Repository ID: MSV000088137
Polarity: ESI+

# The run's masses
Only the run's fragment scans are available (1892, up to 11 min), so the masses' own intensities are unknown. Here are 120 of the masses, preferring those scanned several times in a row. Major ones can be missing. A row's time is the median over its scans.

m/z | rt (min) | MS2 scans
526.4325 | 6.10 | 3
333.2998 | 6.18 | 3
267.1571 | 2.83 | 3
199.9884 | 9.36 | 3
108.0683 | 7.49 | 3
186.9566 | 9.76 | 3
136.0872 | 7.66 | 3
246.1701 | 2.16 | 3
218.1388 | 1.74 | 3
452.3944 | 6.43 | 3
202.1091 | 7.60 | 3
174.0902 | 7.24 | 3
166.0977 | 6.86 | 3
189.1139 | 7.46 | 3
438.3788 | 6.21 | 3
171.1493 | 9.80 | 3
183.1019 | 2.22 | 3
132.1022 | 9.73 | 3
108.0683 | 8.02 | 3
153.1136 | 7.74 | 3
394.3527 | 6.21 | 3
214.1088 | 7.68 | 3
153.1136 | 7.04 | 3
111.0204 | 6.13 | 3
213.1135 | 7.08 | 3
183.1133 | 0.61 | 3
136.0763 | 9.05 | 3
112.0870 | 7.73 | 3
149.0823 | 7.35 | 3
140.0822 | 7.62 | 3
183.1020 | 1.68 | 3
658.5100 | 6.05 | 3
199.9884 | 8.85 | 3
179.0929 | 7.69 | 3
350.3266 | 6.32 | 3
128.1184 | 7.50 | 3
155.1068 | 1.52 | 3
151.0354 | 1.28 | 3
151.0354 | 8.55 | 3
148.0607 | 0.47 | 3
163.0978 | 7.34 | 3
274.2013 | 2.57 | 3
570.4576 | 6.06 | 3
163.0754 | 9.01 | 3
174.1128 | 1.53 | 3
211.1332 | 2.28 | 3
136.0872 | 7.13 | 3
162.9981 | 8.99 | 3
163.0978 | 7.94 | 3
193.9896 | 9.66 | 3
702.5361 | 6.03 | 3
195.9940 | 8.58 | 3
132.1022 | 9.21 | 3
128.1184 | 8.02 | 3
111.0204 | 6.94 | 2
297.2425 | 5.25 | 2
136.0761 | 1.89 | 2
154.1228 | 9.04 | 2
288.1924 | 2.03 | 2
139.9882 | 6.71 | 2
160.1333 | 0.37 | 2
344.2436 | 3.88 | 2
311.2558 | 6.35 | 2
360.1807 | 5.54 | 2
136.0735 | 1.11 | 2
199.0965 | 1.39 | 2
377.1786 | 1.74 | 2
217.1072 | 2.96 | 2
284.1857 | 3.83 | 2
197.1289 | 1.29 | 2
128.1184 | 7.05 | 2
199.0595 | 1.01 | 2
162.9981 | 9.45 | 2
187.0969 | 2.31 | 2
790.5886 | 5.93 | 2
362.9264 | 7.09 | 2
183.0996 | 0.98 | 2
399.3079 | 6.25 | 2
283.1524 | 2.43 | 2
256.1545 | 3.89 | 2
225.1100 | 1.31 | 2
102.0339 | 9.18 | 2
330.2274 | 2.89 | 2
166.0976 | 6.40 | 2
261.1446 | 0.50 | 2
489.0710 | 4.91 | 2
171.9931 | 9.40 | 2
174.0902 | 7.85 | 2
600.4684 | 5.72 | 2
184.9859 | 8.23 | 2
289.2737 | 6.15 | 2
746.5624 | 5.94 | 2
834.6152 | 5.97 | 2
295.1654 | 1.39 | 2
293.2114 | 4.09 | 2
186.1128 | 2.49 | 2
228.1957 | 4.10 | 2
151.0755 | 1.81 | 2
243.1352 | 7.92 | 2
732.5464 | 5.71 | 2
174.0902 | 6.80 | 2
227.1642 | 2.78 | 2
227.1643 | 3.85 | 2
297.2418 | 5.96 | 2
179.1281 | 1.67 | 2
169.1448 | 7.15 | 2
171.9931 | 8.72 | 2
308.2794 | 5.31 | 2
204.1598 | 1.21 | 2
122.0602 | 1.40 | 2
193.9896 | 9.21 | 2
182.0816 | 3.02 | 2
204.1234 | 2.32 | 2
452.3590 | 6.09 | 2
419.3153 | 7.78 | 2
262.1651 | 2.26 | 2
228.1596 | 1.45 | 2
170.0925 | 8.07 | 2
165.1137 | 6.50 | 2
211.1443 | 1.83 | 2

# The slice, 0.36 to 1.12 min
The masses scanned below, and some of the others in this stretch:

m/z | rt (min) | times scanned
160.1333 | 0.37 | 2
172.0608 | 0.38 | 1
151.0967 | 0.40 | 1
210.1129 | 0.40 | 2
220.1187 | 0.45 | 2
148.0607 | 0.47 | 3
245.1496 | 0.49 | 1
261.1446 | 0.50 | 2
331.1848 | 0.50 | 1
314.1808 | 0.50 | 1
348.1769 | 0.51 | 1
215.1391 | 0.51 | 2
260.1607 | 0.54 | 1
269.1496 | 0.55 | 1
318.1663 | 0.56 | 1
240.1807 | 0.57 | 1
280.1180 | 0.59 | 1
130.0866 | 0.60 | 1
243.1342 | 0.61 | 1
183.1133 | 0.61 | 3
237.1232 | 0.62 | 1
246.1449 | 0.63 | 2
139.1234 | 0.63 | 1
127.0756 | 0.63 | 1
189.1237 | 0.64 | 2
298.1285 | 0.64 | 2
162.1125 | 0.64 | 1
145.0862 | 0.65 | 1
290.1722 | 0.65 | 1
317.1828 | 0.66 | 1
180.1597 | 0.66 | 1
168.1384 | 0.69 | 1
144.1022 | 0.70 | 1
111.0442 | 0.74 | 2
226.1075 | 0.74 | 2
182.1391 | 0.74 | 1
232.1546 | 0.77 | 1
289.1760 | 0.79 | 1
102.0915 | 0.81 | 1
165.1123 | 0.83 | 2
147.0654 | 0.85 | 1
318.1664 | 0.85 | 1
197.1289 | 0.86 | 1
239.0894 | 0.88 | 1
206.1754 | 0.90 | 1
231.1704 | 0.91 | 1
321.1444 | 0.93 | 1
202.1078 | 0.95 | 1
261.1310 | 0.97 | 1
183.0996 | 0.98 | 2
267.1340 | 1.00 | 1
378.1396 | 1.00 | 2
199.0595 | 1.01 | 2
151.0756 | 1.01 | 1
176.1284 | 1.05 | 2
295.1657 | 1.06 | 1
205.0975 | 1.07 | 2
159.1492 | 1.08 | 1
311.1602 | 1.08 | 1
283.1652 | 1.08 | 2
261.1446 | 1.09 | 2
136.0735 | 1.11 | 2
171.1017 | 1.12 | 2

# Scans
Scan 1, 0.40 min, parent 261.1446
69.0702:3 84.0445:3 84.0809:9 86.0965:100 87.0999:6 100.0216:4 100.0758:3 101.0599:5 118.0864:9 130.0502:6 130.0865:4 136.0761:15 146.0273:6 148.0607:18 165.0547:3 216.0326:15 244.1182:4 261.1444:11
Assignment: Tentative: Leu-Glu (C11H20N2O5, [M+H]+), CC(C)CC(N)C(=O)NC(CCC(=O)O)C(=O)O, or a close isomer. (Organic acids and derivatives / Carboxylic acids and derivatives).
Assigned peaks:
- m/z 69.0702 C5H9+
- m/z 84.0445 C4H6NO+
- m/z 84.0809 C5H10N+
- m/z 86.0965 C5H12N+
- m/z 100.0758 C5H10NO+
- m/z 118.0864 C5H12NO2+
- m/z 130.0502 C5H8NO3+
- m/z 130.0865 C6H12NO2+
- m/z 136.0761 C8H10NO+
- m/z 148.0607 C5H10NO4+
- m/z 261.1444 C11H21N2O5+ (precursor)

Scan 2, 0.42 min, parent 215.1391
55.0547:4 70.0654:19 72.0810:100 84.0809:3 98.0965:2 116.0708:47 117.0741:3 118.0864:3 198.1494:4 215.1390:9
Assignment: [M+H]+, C10H18N2O3, CC(C)C(N)C(=O)N1CCCC1C(=O)O, Valylproline [level 2] A positional isomer or stereoisomer could give the same spectrum. Belongs to Organic acids and derivatives / Carboxylic acids and derivatives.
Assigned peaks:
- m/z 55.0547 C4H7+
- m/z 70.0654 C4H8N+ pyrrolinium (proline/pyrrolidine immonium)
- m/z 72.0810 C4H10N+ valine immonium
- m/z 84.0809 C5H10N+
- m/z 116.0708 C5H10NO2+ (*N1CCCC1C(=O)O)
- m/z 118.0864 C5H12NO2+
- m/z 215.1390 C10H19N2O3+ (precursor)

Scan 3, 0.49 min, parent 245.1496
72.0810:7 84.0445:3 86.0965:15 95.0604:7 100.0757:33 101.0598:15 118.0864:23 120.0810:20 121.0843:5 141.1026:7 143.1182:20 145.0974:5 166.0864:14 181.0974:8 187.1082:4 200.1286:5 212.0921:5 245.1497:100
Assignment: The ion is C11H21N2O4+. Class: Carboxylic acids and derivatives.
Assigned peaks:
- m/z 72.0810 C4H10N+
- m/z 84.0445 C4H6NO+
- m/z 86.0965 C5H12N+
- m/z 95.0604 C5H7N2+
- m/z 100.0757 C5H10NO+
- m/z 101.0598 C5H9O2+
- m/z 118.0864 C5H12NO2+
- m/z 120.0810 C8H10N+
- m/z 141.1026 C7H13N2O+
- m/z 143.1182 C7H15N2O+
- m/z 145.0974 C6H13N2O2+
- m/z 166.0864 C9H12NO2+
- m/z 181.0974 C9H13N2O2+
- m/z 187.1082 C8H15N2O3+
- m/z 200.1286 C10H18NO3+
- m/z 245.1497 C11H21N2O4+ (precursor)

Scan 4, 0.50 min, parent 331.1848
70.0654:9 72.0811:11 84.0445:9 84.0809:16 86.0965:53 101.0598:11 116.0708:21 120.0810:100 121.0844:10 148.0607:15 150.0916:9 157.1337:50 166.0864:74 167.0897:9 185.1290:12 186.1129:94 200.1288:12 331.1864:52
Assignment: Tentative composition C15H27N2O6+. This scan alone may not settle the call.
Assigned peaks:
- m/z 70.0654 C4H8N+
- m/z 72.0811 C4H10N+
- m/z 84.0445 C4H6NO+
- m/z 84.0809 C5H10N+
- m/z 86.0965 C5H12N+
- m/z 101.0598 C5H9O2+
- m/z 116.0708 C5H10NO2+
- m/z 120.0810 C8H10N+
- m/z 148.0607 C5H10NO4+
- m/z 150.0916 C9H12NO+
- m/z 157.1337 C8H17N2O+
- m/z 166.0864 C9H12NO2+
- m/z 185.1290 C9H17N2O2+
- m/z 186.1129 C9H16NO3+
- m/z 200.1288 C10H18NO3+
- m/z 331.1864 C15H27N2O6+ (precursor)

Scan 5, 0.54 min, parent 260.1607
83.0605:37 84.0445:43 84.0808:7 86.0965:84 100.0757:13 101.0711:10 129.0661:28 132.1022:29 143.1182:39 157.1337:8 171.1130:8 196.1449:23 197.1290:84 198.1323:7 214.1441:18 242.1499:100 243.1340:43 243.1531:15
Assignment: Likely formula C11H21N3O4 ([M+H]+, ion C11H22N3O4+). Class: Carboxylic acids and derivatives.
Assigned peaks:
- m/z 83.0605 C4H7N2+
- m/z 84.0445 C4H6NO+
- m/z 84.0808 C5H10N+
- m/z 86.0965 C5H12N+
- m/z 100.0757 C5H10NO+
- m/z 101.0711 C4H9N2O+
- m/z 129.0661 C5H9N2O2+
- m/z 132.1022 C6H14NO2+
- m/z 143.1182 C7H15N2O+
- m/z 157.1337 C8H17N2O+
- m/z 171.1130 C8H15N2O2+
- m/z 196.1449 C10H18N3O+
- m/z 197.1290 C10H17N2O2+
- m/z 242.1499 C11H20N3O3+
- m/z 243.1340 C11H19N2O4+
Ranked candidates for C11H21N3O4 [M+H]+:
- Gln-Ile, CCC(C)C(NC(=O)C(N)CCC(N)=O)C(=O)O, p=10%
- Gln-Leu, CC(C)CC(NC(=O)C(N)CCC(N)=O)C(=O)O, p=6%
- none of these, p=84%

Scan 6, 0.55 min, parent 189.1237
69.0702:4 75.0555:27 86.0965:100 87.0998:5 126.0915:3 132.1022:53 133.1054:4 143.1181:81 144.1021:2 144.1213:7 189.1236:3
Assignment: Likely formula C8H16N2O3 ([M+H]+, ion C8H17N2O3+). Class: Carboxylic acids and derivatives.
Assigned peaks:
- m/z 75.0555 C2H7N2O+
- m/z 86.0965 C5H12N+
- m/z 132.1022 C6H14NO2+
- m/z 143.1181 C7H15N2O+
- m/z 189.1236 C8H17N2O3+ (precursor)
Ranked candidates for C8H16N2O3 [M+H]+:
- Gly-Ile, CCC(C)C(NC(=O)CN)C(=O)O, p=15%
- Gly-Leu, CC(C)CC(NC(=O)CN)C(=O)O, p=12%
- none of these, p=73%

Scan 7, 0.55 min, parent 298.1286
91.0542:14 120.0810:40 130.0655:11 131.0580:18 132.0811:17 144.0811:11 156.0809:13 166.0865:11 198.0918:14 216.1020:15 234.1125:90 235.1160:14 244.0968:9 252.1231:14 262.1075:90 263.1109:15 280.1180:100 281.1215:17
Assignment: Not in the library, but it fragments like a known compound (O=CC(NC(Cc1ccccc1)C(=O)O)C(O)C(O)C(O)CO) offset by -30.0106 = -CH2O. Formula C14H19NO6, [M+H]+. The link is tentative.
Assigned peaks:
- m/z 91.0542 C7H7+
- m/z 120.0810 C8H10N+
- m/z 130.0655 C9H8N+
- m/z 132.0811 C9H10N+
- m/z 144.0811 C10H10N+
- m/z 156.0809 C11H10N+
- m/z 166.0865 C9H12NO2+
- m/z 198.0918 C13H12NO+
- m/z 216.1020 C13H14NO2+
- m/z 234.1125 C13H16NO3+
- m/z 244.0968 C14H14NO3+
- m/z 252.1231 C13H18NO4+
- m/z 262.1075 C14H16NO4+
- m/z 280.1180 C14H18NO5+

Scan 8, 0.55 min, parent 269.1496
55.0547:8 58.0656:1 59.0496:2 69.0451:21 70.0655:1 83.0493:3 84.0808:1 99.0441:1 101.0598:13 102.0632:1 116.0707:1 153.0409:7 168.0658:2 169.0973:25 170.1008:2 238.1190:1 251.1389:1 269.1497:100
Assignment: Tentative composition C13H21N2O4+.
Assigned peaks:
- m/z 55.0547 C4H7+
- m/z 59.0496 C3H7O+
- m/z 69.0451 C3H5N2+
- m/z 70.0655 C4H8N+
- m/z 83.0493 C5H7O+
- m/z 84.0808 C5H10N+
- m/z 99.0441 C5H7O2+
- m/z 101.0598 C5H9O2+
- m/z 168.0658 C8H10NO3+
- m/z 169.0973 C8H13N2O2+
- m/z 251.1389 C13H19N2O3+
- m/z 269.1497 C13H21N2O4+ (precursor)
Ranked candidates for C13H21N2O4 [M]+:
- O=C(O)CCCCn1cc[n+](CCCCC(=O)O)c1 (in silico), p=17%
- none of these, p=83%

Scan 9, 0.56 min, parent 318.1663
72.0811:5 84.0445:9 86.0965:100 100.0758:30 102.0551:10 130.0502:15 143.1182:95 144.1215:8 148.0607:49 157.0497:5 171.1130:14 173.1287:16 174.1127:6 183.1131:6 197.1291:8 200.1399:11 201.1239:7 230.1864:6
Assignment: Likely formula C13H23N3O6 ([M+H]+, ion C13H24N3O6+).
Assigned peaks:
- m/z 72.0811 C4H10N+
- m/z 84.0445 C4H6NO+
- m/z 86.0965 C5H12N+
- m/z 100.0758 C5H10NO+
- m/z 102.0551 C4H8NO2+
- m/z 130.0502 C5H8NO3+
- m/z 143.1182 C7H15N2O+
- m/z 148.0607 C5H10NO4+
- m/z 157.0497 C7H9O4+
- m/z 171.1130 C8H15N2O2+
- m/z 173.1287 C8H17N2O2+
- m/z 174.1127 C8H16NO3+
- m/z 183.1131 C9H15N2O2+
- m/z 197.1291 C10H17N2O2+
- m/z 200.1399 C9H18N3O2+
- m/z 201.1239 C9H17N2O3+
- m/z 230.1864 C11H24N3O2+

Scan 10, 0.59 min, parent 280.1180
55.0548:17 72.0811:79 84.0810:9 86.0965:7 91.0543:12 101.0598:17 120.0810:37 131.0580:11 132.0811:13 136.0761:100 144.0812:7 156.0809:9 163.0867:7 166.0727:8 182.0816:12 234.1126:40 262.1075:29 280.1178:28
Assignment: Elutes with scan 7, and together they fit one molecule, C14H19NO6, as [M+H]+ there and [M+H-H2O]+ here. So this ion is probably C14H18NO5+.
Assigned peaks:
- m/z 55.0548 C4H7+
- m/z 72.0811 C4H10N+
- m/z 84.0810 C5H10N+
- m/z 86.0965 C5H12N+
- m/z 91.0543 C7H7+
- m/z 101.0598 C5H9O2+
- m/z 120.0810 C8H10N+
- m/z 132.0811 C9H10N+
- m/z 136.0761 C8H10NO+
- m/z 144.0812 C10H10N+
- m/z 156.0809 C11H10N+
- m/z 182.0816 C9H12NO3+
- m/z 234.1126 C13H16NO3+
- m/z 262.1075 C14H16NO4+
- m/z 280.1178 C14H18NO5+ (precursor)

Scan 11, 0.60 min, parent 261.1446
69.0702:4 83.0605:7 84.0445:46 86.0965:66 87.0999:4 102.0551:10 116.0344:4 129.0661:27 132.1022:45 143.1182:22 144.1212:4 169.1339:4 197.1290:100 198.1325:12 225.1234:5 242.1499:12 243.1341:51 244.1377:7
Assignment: Likely formula C11H20N2O5 ([M+H]+, ion C11H21N2O5+). Class: Carboxylic acids and derivatives.
Assigned peaks:
- m/z 83.0605 C4H7N2+
- m/z 84.0445 C4H6NO+
- m/z 86.0965 C5H12N+
- m/z 102.0551 C4H8NO2+
- m/z 129.0661 C5H9N2O2+
- m/z 132.1022 C6H14NO2+
- m/z 143.1182 C7H15N2O+
- m/z 197.1290 C10H17N2O2+
- m/z 225.1234 C11H17N2O3+
- m/z 243.1341 C11H19N2O4+
Ranked candidates for C11H20N2O5 [M+H]+:
- glutamylisoleucine, CCC(C)C(NC(=O)C(N)CCC(=O)O)C(=O)O, p=43%
- Glu-Leu, CC(C)CC(NC(=O)C(N)CCC(=O)O)C(=O)O, p=3%
- gamma-Glu-Ile, CCC(C)C(NC(=O)CCC(N)C(=O)O)C(=O)O, p=3%
- none of these, p=51%

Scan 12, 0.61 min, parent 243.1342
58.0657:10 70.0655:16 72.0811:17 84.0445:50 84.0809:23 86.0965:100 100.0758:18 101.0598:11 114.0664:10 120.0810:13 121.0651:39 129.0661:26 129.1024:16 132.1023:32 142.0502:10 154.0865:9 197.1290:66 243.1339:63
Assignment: Appears at about the same time as scan 5, and the two masses fit one molecule, C11H21N3O4, as [M+H]+ there and [M+H-NH3]+ here. The ion is then C11H19N2O4+.
Assigned peaks:
- m/z 58.0657 C3H8N+
- m/z 70.0655 C4H8N+
- m/z 72.0811 C4H10N+
- m/z 84.0445 C4H6NO+
- m/z 84.0809 C5H10N+
- m/z 86.0965 C5H12N+
- m/z 100.0758 C5H10NO+
- m/z 101.0598 C5H9O2+
- m/z 120.0810 C8H10N+
- m/z 121.0651 C8H9O+
- m/z 129.0661 C5H9N2O2+
- m/z 129.1024 C6H13N2O+
- m/z 132.1023 C6H14NO2+
- m/z 142.0502 C6H8NO3+
- m/z 154.0865 C8H12NO2+
- m/z 197.1290 C10H17N2O2+
- m/z 243.1339 C11H19N2O4+ (precursor)

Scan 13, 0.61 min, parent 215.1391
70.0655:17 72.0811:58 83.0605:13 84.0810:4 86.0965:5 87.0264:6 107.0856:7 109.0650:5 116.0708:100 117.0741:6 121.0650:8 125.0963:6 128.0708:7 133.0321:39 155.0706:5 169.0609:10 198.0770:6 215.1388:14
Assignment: The ion is C10H19N2O3+. Class: Carboxylic acids and derivatives. Possibly formed in the source.
Assigned peaks:
- m/z 70.0655 C4H8N+
- m/z 72.0811 C4H10N+
- m/z 83.0605 C4H7N2+
- m/z 84.0810 C5H10N+
- m/z 86.0965 C5H12N+
- m/z 107.0856 C8H11+
- m/z 109.0650 C7H9O+
- m/z 116.0708 C5H10NO2+
- m/z 121.0650 C8H9O+
- m/z 125.0963 C8H13O+
- m/z 128.0708 C6H10NO2+
- m/z 155.0706 C8H11O3+
- m/z 215.1388 C10H19N2O3+ (precursor)

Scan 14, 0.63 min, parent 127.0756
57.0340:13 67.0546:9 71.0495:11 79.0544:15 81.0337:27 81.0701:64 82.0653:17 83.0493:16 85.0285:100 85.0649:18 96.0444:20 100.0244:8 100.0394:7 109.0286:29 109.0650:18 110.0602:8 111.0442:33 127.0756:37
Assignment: The ion is C7H11O2+.
Assigned peaks:
- m/z 57.0340 C3H5O+
- m/z 67.0546 C5H7+
- m/z 71.0495 C4H7O+
- m/z 79.0544 C6H7+
- m/z 81.0337 C5H5O+
- m/z 81.0701 C6H9+
- m/z 83.0493 C5H7O+
- m/z 85.0285 C4H5O2+
- m/z 85.0649 C5H9O+
- m/z 109.0650 C7H9O+
- m/z 111.0442 C6H7O2+
- m/z 127.0756 C7H11O2+ (precursor)

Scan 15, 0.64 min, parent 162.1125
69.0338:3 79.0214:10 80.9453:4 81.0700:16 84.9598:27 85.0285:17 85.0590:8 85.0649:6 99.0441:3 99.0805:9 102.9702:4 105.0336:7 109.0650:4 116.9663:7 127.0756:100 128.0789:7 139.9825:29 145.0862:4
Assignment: Likely formula C7H12O3 ([M+NH4]+, ion C7H16NO3+).
Assigned peaks:
- m/z 81.0700 C6H9+
- m/z 85.0285 C4H5O2+
- m/z 85.0649 C5H9O+
- m/z 99.0805 C6H11O+
- m/z 109.0650 C7H9O+
- m/z 127.0756 C7H11O2+
- m/z 145.0862 C7H13O3+

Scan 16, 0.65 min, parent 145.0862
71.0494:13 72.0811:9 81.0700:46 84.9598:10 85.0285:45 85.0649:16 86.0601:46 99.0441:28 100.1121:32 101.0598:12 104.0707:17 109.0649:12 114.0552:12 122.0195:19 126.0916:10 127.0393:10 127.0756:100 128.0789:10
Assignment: Comes out with scan 15, and together they fit one molecule, C7H12O3, as [M+NH4]+ there and [M+H]+ here. So this ion is probably C7H13O3+.
Assigned peaks:
- m/z 71.0494 C4H7O+
- m/z 81.0700 C6H9+
- m/z 85.0285 C4H5O2+
- m/z 85.0649 C5H9O+
- m/z 99.0441 C5H7O2+
- m/z 101.0598 C5H9O2+
- m/z 109.0649 C7H9O+
- m/z 127.0756 C7H11O2+

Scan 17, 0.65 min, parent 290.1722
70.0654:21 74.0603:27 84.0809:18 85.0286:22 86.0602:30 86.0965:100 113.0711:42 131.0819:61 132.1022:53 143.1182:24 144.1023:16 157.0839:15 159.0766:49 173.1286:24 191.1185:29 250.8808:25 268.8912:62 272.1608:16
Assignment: Likely formula C12H23N3O5 ([M+H]+, ion C12H24N3O5+).
Assigned peaks:
- m/z 70.0654 C4H8N+
- m/z 74.0603 C3H8NO+
- m/z 84.0809 C5H10N+
- m/z 85.0286 C4H5O2+
- m/z 86.0602 C4H8NO+
- m/z 86.0965 C5H12N+
- m/z 113.0711 C5H9N2O+
- m/z 131.0819 C5H11N2O2+
- m/z 132.1022 C6H14NO2+
- m/z 143.1182 C7H15N2O+
- m/z 144.1023 C7H14NO2+
- m/z 159.0766 C6H11N2O3+
- m/z 173.1286 C8H17N2O2+
- m/z 191.1185 C11H15N2O+
- m/z 272.1608 C12H22N3O4+

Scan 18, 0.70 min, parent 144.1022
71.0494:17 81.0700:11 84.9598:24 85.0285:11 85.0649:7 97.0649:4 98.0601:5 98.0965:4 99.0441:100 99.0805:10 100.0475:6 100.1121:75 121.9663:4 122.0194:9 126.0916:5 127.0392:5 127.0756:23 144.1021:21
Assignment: Tentative composition C7H14NO2+.
Assigned peaks:
- m/z 71.0494 C4H7O+
- m/z 81.0700 C6H9+
- m/z 85.0285 C4H5O2+
- m/z 85.0649 C5H9O+
- m/z 97.0649 C6H9O+
- m/z 98.0601 C5H8NO+
- m/z 99.0441 C5H7O2+
- m/z 99.0805 C6H11O+
- m/z 100.1121 C6H14N+
- m/z 126.0916 C7H12NO+
- m/z 127.0756 C7H11O2+
- m/z 144.1021 C7H14NO2+ (precursor)

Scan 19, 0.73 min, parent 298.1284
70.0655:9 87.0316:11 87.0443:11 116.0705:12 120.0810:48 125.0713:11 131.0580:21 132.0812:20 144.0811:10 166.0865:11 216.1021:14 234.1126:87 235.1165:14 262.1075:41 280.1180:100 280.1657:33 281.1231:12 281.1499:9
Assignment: Likely formula C14H19NO6 ([M+H]+, ion C14H20NO6+). Class: Carboxylic acids and derivatives.
Assigned peaks:
- m/z 70.0655 C4H8N+
- m/z 87.0443 C4H7O2+
- m/z 116.0705 C5H10NO2+
- m/z 120.0810 C8H10N+
- m/z 132.0812 C9H10N+
- m/z 144.0811 C10H10N+
- m/z 166.0865 C9H12NO2+
- m/z 216.1021 C13H14NO2+
- m/z 234.1126 C13H16NO3+
- m/z 262.1075 C14H16NO4+
- m/z 280.1180 C14H18NO5+
Ranked candidates for C14H19NO6 [M+H]+:
- O=C(O)C(Cc1ccccc1)NCC1(O)OCC(O)C1O, p=24%
- O=C(O)C(Cc1ccccc1)NCC(=O)C(O)C(O)CO, p=19%
- none of these, p=57%

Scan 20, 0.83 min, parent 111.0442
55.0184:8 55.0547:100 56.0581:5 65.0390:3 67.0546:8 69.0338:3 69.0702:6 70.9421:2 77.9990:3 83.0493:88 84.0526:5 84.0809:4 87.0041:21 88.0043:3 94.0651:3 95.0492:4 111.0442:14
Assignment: The ion is C6H7O2+. Possibly formed in the source.
Assigned peaks:
- m/z 55.0184 C3H3O+
- m/z 55.0547 C4H7+
- m/z 67.0546 C5H7+
- m/z 83.0493 C5H7O+
- m/z 111.0442 C6H7O2+ (precursor)

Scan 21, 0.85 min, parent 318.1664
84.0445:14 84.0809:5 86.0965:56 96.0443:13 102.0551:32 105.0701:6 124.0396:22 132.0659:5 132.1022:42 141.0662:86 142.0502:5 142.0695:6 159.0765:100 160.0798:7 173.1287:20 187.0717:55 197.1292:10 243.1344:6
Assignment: Likely formula C13H23N3O6 ([M+H]+, ion C13H24N3O6+).
Assigned peaks:
- m/z 84.0445 C4H6NO+
- m/z 84.0809 C5H10N+
- m/z 86.0965 C5H12N+
- m/z 96.0443 C5H6NO+
- m/z 102.0551 C4H8NO2+
- m/z 105.0701 C8H9+
- m/z 124.0396 C6H6NO2+
- m/z 132.0659 C5H10NO3+
- m/z 132.1022 C6H14NO2+
- m/z 141.0662 C6H9N2O2+
- m/z 142.0502 C6H8NO3+
- m/z 159.0765 C6H11N2O3+
- m/z 173.1287 C8H17N2O2+
- m/z 187.0717 C7H11N2O4+
- m/z 197.1292 C10H17N2O2+
- m/z 243.1344 C11H19N2O4+

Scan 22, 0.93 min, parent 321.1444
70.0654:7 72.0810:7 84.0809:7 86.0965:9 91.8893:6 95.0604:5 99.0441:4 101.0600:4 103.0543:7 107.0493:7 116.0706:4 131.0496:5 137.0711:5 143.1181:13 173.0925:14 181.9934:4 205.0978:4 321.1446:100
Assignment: Tentative composition C16H21N2O5+.
Assigned peaks:
- m/z 70.0654 C4H8N+
- m/z 72.0810 C4H10N+
- m/z 84.0809 C5H10N+
- m/z 86.0965 C5H12N+
- m/z 95.0604 C5H7N2+
- m/z 99.0441 C5H7O2+
- m/z 101.0600 C5H9O2+
- m/z 103.0543 C8H7+
- m/z 107.0493 C7H7O+
- m/z 116.0706 C5H10NO2+
- m/z 131.0496 C9H7O+
- m/z 137.0711 C7H9N2O+
- m/z 143.1181 C7H15N2O+
- m/z 173.0925 C7H13N2O3+
- m/z 205.0978 C11H13N2O2+
- m/z 321.1446 C16H21N2O5+ (precursor)

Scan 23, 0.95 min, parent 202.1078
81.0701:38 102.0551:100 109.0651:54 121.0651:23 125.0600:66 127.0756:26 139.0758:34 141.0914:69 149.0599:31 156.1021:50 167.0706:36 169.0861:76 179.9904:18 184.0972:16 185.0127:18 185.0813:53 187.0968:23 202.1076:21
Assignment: The ion is C9H16NO4+.
Assigned peaks:
- m/z 81.0701 C6H9+
- m/z 109.0651 C7H9O+
- m/z 121.0651 C8H9O+
- m/z 125.0600 C7H9O2+
- m/z 127.0756 C7H11O2+
- m/z 139.0758 C8H11O2+
- m/z 141.0914 C8H13O2+
- m/z 149.0599 C9H9O2+
- m/z 156.1021 C8H14NO2+
- m/z 167.0706 C9H11O3+
- m/z 184.0972 C9H14NO3+
- m/z 185.0813 C9H13O4+
- m/z 202.1076 C9H16NO4+ (precursor)

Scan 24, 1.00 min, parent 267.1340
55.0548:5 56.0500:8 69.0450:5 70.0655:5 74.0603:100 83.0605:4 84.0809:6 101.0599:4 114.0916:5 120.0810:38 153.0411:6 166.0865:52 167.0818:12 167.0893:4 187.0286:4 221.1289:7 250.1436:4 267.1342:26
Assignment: [M+H]+ of C13H18N2O4. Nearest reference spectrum H-Thr-Phe-OH, C(=O)(O)C(Cc1ccccc1)NC(=O)C(N)C(C)O; the fit is partial, so an isomer is as likely. Belongs to Organic acids and derivatives > Carboxylic acids and derivatives.
Assigned peaks:
- m/z 56.0500 C3H6N+
- m/z 70.0655 C4H8N+
- m/z 74.0603 C3H8NO+
- m/z 84.0809 C5H10N+
- m/z 120.0810 C8H10N+
- m/z 166.0865 C9H12NO2+
- m/z 221.1289 C12H17N2O2+
- m/z 267.1342 C13H19N2O4+ (precursor)

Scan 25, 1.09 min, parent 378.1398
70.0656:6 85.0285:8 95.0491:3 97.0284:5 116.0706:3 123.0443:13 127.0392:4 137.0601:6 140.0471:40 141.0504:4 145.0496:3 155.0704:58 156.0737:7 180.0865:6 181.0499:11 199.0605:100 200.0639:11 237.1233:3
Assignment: The ion is C15H24NO10+. Class: Tannins.
Assigned peaks:
- m/z 85.0285 C4H5O2+
- m/z 97.0284 C5H5O2+
- m/z 123.0443 C7H7O2+
- m/z 127.0392 C6H7O3+
- m/z 137.0601 C8H9O2+
- m/z 140.0471 C7H8O3+•
- m/z 155.0704 C8H11O3+
- m/z 180.0865 C6H14NO5+
- m/z 181.0499 C9H9O4+
- m/z 199.0605 C9H11O5+

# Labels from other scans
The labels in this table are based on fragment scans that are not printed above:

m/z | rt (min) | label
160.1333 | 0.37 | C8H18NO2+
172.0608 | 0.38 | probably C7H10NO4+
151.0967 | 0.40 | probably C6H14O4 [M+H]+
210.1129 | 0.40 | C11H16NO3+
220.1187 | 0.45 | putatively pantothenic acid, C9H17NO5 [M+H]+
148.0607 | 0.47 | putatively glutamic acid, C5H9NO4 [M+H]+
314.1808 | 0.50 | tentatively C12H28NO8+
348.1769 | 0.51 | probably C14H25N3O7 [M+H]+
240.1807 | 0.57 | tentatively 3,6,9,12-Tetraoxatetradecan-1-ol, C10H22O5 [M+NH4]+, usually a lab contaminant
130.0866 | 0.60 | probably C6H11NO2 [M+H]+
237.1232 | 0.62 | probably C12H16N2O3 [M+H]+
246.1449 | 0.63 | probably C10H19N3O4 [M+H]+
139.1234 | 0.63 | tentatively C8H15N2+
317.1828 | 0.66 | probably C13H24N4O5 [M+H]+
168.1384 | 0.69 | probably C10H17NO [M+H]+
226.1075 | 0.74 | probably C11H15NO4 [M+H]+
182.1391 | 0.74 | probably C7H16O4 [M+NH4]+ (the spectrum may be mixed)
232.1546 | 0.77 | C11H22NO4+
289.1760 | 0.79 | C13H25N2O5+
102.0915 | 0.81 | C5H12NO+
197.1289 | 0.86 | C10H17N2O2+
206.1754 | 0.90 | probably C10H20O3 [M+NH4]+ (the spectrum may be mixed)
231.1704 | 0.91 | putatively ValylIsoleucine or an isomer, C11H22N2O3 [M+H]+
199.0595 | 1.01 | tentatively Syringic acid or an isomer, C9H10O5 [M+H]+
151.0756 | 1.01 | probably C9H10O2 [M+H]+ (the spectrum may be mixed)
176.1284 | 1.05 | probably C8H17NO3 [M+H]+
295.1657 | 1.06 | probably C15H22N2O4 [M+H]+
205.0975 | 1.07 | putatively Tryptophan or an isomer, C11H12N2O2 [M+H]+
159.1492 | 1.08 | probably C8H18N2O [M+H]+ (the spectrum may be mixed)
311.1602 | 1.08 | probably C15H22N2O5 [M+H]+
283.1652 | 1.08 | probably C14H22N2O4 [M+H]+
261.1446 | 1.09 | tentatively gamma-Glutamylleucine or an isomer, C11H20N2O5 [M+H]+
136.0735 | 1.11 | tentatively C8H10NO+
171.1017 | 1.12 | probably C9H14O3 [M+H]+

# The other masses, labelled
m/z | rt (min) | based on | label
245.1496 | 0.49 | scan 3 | C11H21N2O4+
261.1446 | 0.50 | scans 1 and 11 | tentatively Leu-Glu or an isomer, C11H20N2O5 [M+H]+
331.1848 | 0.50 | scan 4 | tentatively C15H27N2O6+
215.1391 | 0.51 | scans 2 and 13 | putatively Valylproline, C10H18N2O3 [M+H]+
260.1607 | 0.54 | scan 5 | probably C11H21N3O4 [M+H]+
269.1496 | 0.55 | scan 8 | tentatively C13H21N2O4+
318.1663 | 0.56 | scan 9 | probably C13H23N3O6 [M+H]+
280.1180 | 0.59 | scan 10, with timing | probably [M+H-H2O]+ of the molecule that gives 298.1285 (C14H19NO6)
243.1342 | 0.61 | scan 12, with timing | probably [M+H-NH3]+ of the molecule that gives 260.1607 (C11H21N3O4)
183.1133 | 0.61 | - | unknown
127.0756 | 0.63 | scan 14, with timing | probably [M+H-H2O]+ of the molecule that gives 145.0862 (C7H12O3)
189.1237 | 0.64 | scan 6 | probably C8H16N2O3 [M+H]+
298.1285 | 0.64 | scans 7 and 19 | probably C14H19NO6 [M+H]+
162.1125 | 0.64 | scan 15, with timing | probably [M+NH4]+ of the molecule that gives 145.0862 (C7H12O3)
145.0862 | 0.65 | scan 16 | probably C7H12O3 [M+H]+
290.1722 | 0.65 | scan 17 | probably C12H23N3O5 [M+H]+
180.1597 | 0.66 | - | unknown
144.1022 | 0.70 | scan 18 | tentatively C7H14NO2+
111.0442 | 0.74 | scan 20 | C6H7O2+
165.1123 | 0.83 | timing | probably [M+H]+ of the molecule that gives 182.1391 (C7H16O4)
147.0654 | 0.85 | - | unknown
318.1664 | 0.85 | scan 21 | probably C13H23N3O6 [M+H]+
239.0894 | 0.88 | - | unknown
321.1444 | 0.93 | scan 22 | tentatively C16H21N2O5+
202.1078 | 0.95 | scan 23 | C9H16NO4+
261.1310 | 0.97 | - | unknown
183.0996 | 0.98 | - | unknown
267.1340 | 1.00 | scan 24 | tentatively H-Thr-Phe-OH or an isomer, C13H18N2O4 [M+H]+
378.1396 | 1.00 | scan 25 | C15H24NO10+

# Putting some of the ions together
- At 0.54 min, 2 masses probably come from one molecule, C11H21N3O4: 260.1607 [M+H]+ and 243.1342 [M+H-NH3]+.
- At 0.64 min, 2 masses probably come from one molecule, C14H19NO6: 298.1285 [M+H]+ and 280.1180 [M+H-H2O]+.
- At 0.65 min, 3 masses probably come from one molecule, C7H12O3: 145.0862 [M+H]+, 162.1125 [M+NH4]+ and 127.0756 [M+H-H2O]+.
- At 0.74 min, 2 masses probably come from one molecule, C7H16O4: 182.1391 [M+NH4]+ and 165.1123 [M+H]+.